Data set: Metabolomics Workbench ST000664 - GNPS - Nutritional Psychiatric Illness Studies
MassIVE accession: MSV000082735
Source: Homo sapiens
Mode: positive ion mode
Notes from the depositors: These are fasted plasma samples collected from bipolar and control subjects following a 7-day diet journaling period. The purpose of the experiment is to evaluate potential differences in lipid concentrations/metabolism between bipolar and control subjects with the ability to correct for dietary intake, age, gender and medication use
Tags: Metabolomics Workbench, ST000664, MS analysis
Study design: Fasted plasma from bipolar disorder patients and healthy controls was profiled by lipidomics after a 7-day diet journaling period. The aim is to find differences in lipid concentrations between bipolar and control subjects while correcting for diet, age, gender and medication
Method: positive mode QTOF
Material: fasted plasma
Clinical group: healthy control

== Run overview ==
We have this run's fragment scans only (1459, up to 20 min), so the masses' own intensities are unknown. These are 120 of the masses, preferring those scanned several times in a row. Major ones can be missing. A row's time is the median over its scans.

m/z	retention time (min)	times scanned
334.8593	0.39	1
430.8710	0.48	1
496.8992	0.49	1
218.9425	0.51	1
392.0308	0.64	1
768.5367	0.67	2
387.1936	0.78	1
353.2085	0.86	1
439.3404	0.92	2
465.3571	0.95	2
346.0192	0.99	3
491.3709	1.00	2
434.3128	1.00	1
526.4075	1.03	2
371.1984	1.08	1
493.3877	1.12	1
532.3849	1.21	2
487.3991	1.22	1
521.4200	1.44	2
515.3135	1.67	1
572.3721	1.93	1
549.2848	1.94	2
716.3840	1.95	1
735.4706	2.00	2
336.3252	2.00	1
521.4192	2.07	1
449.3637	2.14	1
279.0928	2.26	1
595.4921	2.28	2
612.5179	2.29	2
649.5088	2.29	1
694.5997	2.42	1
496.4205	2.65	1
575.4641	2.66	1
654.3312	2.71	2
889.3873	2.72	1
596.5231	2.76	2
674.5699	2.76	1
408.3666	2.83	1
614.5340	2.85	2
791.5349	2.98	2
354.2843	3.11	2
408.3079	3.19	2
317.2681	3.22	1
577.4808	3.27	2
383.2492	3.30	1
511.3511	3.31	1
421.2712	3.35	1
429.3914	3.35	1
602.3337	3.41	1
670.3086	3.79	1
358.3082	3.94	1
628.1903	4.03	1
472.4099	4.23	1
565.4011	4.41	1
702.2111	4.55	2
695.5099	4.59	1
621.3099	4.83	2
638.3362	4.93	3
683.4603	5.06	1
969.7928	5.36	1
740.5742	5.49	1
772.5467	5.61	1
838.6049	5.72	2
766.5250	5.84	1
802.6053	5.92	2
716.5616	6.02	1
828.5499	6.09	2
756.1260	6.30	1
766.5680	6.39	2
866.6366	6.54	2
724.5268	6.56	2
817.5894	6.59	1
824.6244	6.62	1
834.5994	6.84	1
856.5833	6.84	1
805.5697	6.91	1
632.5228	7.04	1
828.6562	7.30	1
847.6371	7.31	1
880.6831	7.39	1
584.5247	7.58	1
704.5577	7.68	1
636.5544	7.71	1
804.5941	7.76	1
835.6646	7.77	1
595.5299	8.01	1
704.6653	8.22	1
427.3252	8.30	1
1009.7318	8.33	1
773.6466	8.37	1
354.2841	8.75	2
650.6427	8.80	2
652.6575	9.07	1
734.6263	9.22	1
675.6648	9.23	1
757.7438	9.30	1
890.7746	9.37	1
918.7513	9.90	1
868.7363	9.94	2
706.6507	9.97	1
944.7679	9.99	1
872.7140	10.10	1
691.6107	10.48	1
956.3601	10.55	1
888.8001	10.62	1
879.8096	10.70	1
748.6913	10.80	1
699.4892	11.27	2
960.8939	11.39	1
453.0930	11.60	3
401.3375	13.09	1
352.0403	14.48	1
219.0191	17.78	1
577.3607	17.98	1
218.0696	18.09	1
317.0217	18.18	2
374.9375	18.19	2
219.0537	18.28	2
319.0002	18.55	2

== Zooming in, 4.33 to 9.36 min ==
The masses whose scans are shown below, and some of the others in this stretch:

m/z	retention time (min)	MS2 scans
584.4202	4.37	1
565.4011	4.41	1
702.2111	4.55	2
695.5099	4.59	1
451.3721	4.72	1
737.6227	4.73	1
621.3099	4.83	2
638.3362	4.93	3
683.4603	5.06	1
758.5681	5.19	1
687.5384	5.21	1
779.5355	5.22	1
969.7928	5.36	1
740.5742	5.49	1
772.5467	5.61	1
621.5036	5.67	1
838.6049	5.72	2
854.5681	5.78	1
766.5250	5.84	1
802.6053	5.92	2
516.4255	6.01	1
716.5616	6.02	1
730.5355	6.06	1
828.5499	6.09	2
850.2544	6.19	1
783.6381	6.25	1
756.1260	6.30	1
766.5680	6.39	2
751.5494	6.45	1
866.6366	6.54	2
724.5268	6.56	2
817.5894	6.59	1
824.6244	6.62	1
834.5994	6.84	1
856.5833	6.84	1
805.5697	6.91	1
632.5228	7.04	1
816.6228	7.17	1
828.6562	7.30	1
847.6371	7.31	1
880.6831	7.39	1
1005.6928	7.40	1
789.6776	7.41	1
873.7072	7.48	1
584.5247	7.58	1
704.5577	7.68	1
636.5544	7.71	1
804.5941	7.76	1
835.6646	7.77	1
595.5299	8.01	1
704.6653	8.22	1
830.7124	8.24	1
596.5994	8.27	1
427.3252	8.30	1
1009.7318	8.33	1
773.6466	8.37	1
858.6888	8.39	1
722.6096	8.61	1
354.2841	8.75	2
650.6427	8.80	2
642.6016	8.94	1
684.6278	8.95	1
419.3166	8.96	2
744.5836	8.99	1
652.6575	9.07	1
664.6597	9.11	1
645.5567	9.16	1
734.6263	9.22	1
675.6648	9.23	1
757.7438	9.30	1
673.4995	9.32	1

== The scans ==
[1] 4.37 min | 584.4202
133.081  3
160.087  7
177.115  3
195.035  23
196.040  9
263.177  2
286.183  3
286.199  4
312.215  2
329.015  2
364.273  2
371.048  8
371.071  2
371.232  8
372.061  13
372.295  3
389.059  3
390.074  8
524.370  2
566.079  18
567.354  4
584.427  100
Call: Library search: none. Formula: undetermined. Small ions: 160.087 C9H10N3+.

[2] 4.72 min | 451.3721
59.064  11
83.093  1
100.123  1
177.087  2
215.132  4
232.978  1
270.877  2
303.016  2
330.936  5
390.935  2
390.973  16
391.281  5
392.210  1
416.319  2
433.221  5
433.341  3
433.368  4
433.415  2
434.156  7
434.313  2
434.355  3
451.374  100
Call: Ion formula probably C26H52NaO4+. This ion alone may not settle the call.

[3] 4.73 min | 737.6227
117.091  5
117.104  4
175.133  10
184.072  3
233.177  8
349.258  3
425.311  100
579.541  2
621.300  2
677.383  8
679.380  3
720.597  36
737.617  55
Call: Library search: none. Candidate ion formulas, none certain: C40H85N2O9+ 0.28. Precursor loses NH3 to 720.597.

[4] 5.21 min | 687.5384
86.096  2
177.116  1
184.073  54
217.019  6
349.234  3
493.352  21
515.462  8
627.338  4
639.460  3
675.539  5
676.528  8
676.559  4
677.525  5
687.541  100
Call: sphingomyelin; SM 33:2;O2; C38H75N2O6P; [M+H]+.
Annotated peaks: 687.541: precursor; 515.462: C31H64O3P+; 184.073: C5H15NO4P+

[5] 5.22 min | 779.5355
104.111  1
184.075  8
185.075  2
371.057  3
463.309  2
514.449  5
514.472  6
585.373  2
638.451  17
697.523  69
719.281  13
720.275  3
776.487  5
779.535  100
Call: A weak lead: PC 36:6, C44H76NO8P, [M+H]+. The selected precursor is its M+1 isotope peak.

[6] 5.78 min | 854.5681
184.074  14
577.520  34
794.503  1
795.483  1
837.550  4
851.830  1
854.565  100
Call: Formula only (level 4): ion C43H85NO13P+; adduct uncertain.
Annotated peaks: 837.550: C43H82O13P+; 577.520: C37H69O4+; 184.074: C5H15NO4P+

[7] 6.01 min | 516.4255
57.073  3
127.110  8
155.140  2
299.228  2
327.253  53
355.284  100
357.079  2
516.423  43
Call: Likely formula C29H54O6 ([M+NH4]+, ion C29H58NO6+). Class: Glycerolipids.
Annotated peaks: 516.423: precursor; 355.284: C21H39O4+; 327.253: C19H35O4+

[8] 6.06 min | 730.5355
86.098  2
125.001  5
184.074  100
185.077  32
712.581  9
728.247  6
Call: Fragments are those of a phosphatidylcholine. Mass fits PC 32:2, C40H76NO8P, as [M+H]+. Only the total of carbons and double bonds is known.
Annotated peaks: 184.074: C5H15NO4P+; 125.001: C2H6O4P+

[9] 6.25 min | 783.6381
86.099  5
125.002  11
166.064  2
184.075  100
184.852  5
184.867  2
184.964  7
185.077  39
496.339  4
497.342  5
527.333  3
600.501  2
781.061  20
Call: Fragments are those of a sphingomyelin. Mass fits SM 40:3;O2, C45H87N2O6P, as [M+H]+. Only the total of carbons and double bonds is known.
Annotated peaks: 497.342: C28H50O5P+; 184.075: C5H15NO4P+

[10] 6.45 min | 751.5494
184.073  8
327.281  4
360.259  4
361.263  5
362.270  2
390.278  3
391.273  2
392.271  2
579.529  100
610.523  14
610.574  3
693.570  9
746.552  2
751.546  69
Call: The ion is C40H80O10P+. Class: Glycerophospholipids.

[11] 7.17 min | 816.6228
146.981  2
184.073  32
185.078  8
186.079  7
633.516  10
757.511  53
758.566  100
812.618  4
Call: Ion formula probably C47H88NNaO6P+. This ion alone may not settle the call.
Annotated peaks: 758.566: C44H80NaO6P+•

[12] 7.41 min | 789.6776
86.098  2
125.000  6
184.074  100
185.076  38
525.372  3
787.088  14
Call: Lipid SM 40:0;O2 (C45H93N2O6P, [M+H]+); chains and positions are not fixed.
Annotated peaks: 184.074: C5H15NO4P+; 125.000: C2H6O4P+

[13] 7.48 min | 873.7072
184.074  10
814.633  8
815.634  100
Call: Ion formula probably C49H98N2O8P+.
Annotated peaks: 815.634: C45H88N2O8P+; 814.633: C46H89NO8P+; 184.074: C5H15NO4P+

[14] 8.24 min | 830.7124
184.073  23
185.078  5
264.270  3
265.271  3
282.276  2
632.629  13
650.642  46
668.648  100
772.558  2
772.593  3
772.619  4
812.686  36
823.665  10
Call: Ion formula probably C48H96NO9+.
Annotated peaks: 668.648: C46H84O2+•; 650.642: C42H84NO3+; 632.629: C46H80+•

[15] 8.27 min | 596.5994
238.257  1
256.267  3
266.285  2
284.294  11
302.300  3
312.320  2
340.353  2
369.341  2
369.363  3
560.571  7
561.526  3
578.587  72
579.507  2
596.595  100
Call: Ion formula probably C38H78NO3+. This ion alone may not settle the call.
Annotated peaks: 596.595: precursor; 578.587: C38H76NO2+; 284.294: C18H38NO+

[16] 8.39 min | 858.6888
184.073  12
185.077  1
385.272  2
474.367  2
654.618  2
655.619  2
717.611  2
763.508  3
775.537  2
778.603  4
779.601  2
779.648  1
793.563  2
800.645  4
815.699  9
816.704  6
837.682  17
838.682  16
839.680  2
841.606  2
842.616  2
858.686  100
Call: Lipid: PC 41:1 (C49H96NO8P, [M+H]+).
Annotated peaks: 858.686: precursor; 655.619: C41H84O3P+; 184.073: C5H15NO4P+

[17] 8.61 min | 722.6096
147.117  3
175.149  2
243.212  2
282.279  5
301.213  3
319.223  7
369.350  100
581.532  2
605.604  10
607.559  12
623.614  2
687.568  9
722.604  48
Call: Lipid CE 20:4;O2 (C47H76O4, [M+NH4]+); chains and positions are not fixed.
Annotated peaks: 722.604: precursor; 687.568: C47H75O3+; 605.604: C44H77+; 369.350: C27H45+; 282.279: C18H36NO+

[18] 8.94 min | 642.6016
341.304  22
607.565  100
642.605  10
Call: Ion formula probably C39H80NO5+.
Annotated peaks: 642.605: precursor; 607.565: C39H75O4+; 341.304: C21H41O3+

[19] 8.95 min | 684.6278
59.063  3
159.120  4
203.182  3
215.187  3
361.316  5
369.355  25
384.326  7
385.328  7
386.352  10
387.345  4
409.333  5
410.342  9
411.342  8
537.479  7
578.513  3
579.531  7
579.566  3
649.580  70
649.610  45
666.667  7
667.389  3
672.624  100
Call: Probably Cer 43:2;O2, C43H83NO3, as [M+Na]+. This ion alone may not settle the call.
Annotated peaks: 384.326: C24H43NNaO+; 369.355: C27H45+

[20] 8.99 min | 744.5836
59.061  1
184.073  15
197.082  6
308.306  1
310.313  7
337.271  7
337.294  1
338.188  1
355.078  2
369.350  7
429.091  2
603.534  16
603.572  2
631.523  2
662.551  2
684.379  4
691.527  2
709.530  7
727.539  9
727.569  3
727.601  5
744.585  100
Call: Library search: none. Formula: undetermined. Small ions: 59.061 C2H7N2+.

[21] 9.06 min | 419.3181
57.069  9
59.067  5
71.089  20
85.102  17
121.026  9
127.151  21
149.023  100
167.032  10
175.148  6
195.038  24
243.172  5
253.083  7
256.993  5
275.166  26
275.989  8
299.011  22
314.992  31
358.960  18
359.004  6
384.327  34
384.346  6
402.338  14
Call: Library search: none. Formula: undetermined. Small ions: 85.102 C6H13+, 57.069 C4H9+.

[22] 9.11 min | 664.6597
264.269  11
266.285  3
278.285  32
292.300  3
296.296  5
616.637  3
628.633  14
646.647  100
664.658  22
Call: The ion is C43H86NO3+. Class: Sphingolipids.
Annotated peaks: 664.658: precursor; 646.647: C43H84NO2+; 296.296: C19H38NO+; 278.285: C19H36N+; 264.269: C18H34N+

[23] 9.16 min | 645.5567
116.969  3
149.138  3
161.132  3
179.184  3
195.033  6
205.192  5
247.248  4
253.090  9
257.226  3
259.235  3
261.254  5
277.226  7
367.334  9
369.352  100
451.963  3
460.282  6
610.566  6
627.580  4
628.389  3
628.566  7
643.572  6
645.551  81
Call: Probably CE 18:4, C45H72O2, as [M+H]+.
Annotated peaks: 369.352: C27H45+

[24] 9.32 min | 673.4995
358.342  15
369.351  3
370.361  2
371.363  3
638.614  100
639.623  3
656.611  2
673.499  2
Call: Reads as inorganic or metal-containing ion. This scan alone may not settle the call.

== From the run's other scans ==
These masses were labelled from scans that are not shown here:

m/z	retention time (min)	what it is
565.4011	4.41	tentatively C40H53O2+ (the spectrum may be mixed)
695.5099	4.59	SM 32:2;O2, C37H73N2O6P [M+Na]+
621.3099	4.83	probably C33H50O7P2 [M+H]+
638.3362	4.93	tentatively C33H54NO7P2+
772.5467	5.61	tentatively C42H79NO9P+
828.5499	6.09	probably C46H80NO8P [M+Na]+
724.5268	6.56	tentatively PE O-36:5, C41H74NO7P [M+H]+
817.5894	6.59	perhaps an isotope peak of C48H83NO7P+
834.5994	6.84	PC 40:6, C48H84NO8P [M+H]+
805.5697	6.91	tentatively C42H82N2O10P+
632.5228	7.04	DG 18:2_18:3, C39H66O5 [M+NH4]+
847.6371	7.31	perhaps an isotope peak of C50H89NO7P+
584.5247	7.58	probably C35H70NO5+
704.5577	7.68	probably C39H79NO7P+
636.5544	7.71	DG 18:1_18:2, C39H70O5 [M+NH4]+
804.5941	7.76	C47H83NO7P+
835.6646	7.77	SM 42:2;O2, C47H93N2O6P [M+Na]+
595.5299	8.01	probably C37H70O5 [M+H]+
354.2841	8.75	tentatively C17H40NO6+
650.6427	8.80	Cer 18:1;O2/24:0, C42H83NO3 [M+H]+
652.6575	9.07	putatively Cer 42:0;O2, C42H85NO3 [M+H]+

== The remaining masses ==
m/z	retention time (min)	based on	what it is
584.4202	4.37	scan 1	unassigned
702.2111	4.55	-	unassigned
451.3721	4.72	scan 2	tentatively C26H52NaO4+
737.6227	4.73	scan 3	unassigned
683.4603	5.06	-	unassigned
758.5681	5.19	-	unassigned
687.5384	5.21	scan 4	SM 33:2;O2, C38H75N2O6P [M+H]+
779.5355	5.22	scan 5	perhaps an isotope peak of C44H77NO8P+
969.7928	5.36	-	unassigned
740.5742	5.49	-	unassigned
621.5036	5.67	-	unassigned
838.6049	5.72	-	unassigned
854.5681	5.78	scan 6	C43H85NO13P+
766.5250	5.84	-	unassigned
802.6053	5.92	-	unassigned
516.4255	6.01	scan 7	probably C29H54O6 [M+NH4]+
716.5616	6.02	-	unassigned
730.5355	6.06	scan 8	PC 32:2, C40H76NO8P [M+H]+
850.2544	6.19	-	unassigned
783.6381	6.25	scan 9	SM 40:3;O2, C45H87N2O6P [M+H]+
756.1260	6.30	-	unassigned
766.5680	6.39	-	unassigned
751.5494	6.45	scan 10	C40H80O10P+
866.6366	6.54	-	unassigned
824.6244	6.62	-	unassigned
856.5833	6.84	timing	probably [M+Na]+ of the molecule that gives 834.5994 (PC 40:6)
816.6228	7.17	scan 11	tentatively C47H88NNaO6P+
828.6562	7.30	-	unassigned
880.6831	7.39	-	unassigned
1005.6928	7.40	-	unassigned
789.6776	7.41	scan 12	SM 40:0;O2, C45H93N2O6P [M+H]+
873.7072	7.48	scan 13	tentatively C49H98N2O8P+
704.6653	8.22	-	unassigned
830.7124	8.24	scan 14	tentatively C48H96NO9+
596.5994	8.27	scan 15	tentatively C38H78NO3+
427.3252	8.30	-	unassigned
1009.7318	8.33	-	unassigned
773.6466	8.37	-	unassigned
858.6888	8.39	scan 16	PC 41:1, C49H96NO8P [M+H]+
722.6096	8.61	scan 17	CE 20:4;O2, C47H76O4 [M+NH4]+
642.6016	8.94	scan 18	tentatively C39H80NO5+
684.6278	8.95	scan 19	likely Cer 43:2;O2, C43H83NO3 [M+Na]+
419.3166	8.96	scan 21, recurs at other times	unassigned (perhaps background, or a peak's tail)
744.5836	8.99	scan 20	unassigned
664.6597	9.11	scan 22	C43H86NO3+
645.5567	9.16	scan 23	likely CE 18:4, C45H72O2 [M+H]+
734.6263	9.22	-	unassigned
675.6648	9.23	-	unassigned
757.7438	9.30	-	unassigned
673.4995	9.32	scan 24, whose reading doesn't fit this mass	unassigned

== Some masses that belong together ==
- At 6.84 min, 2 masses probably come from one molecule, PC 40:6 (C48H84NO8P): 834.5994 [M+H]+ and 856.5833 [M+Na]+.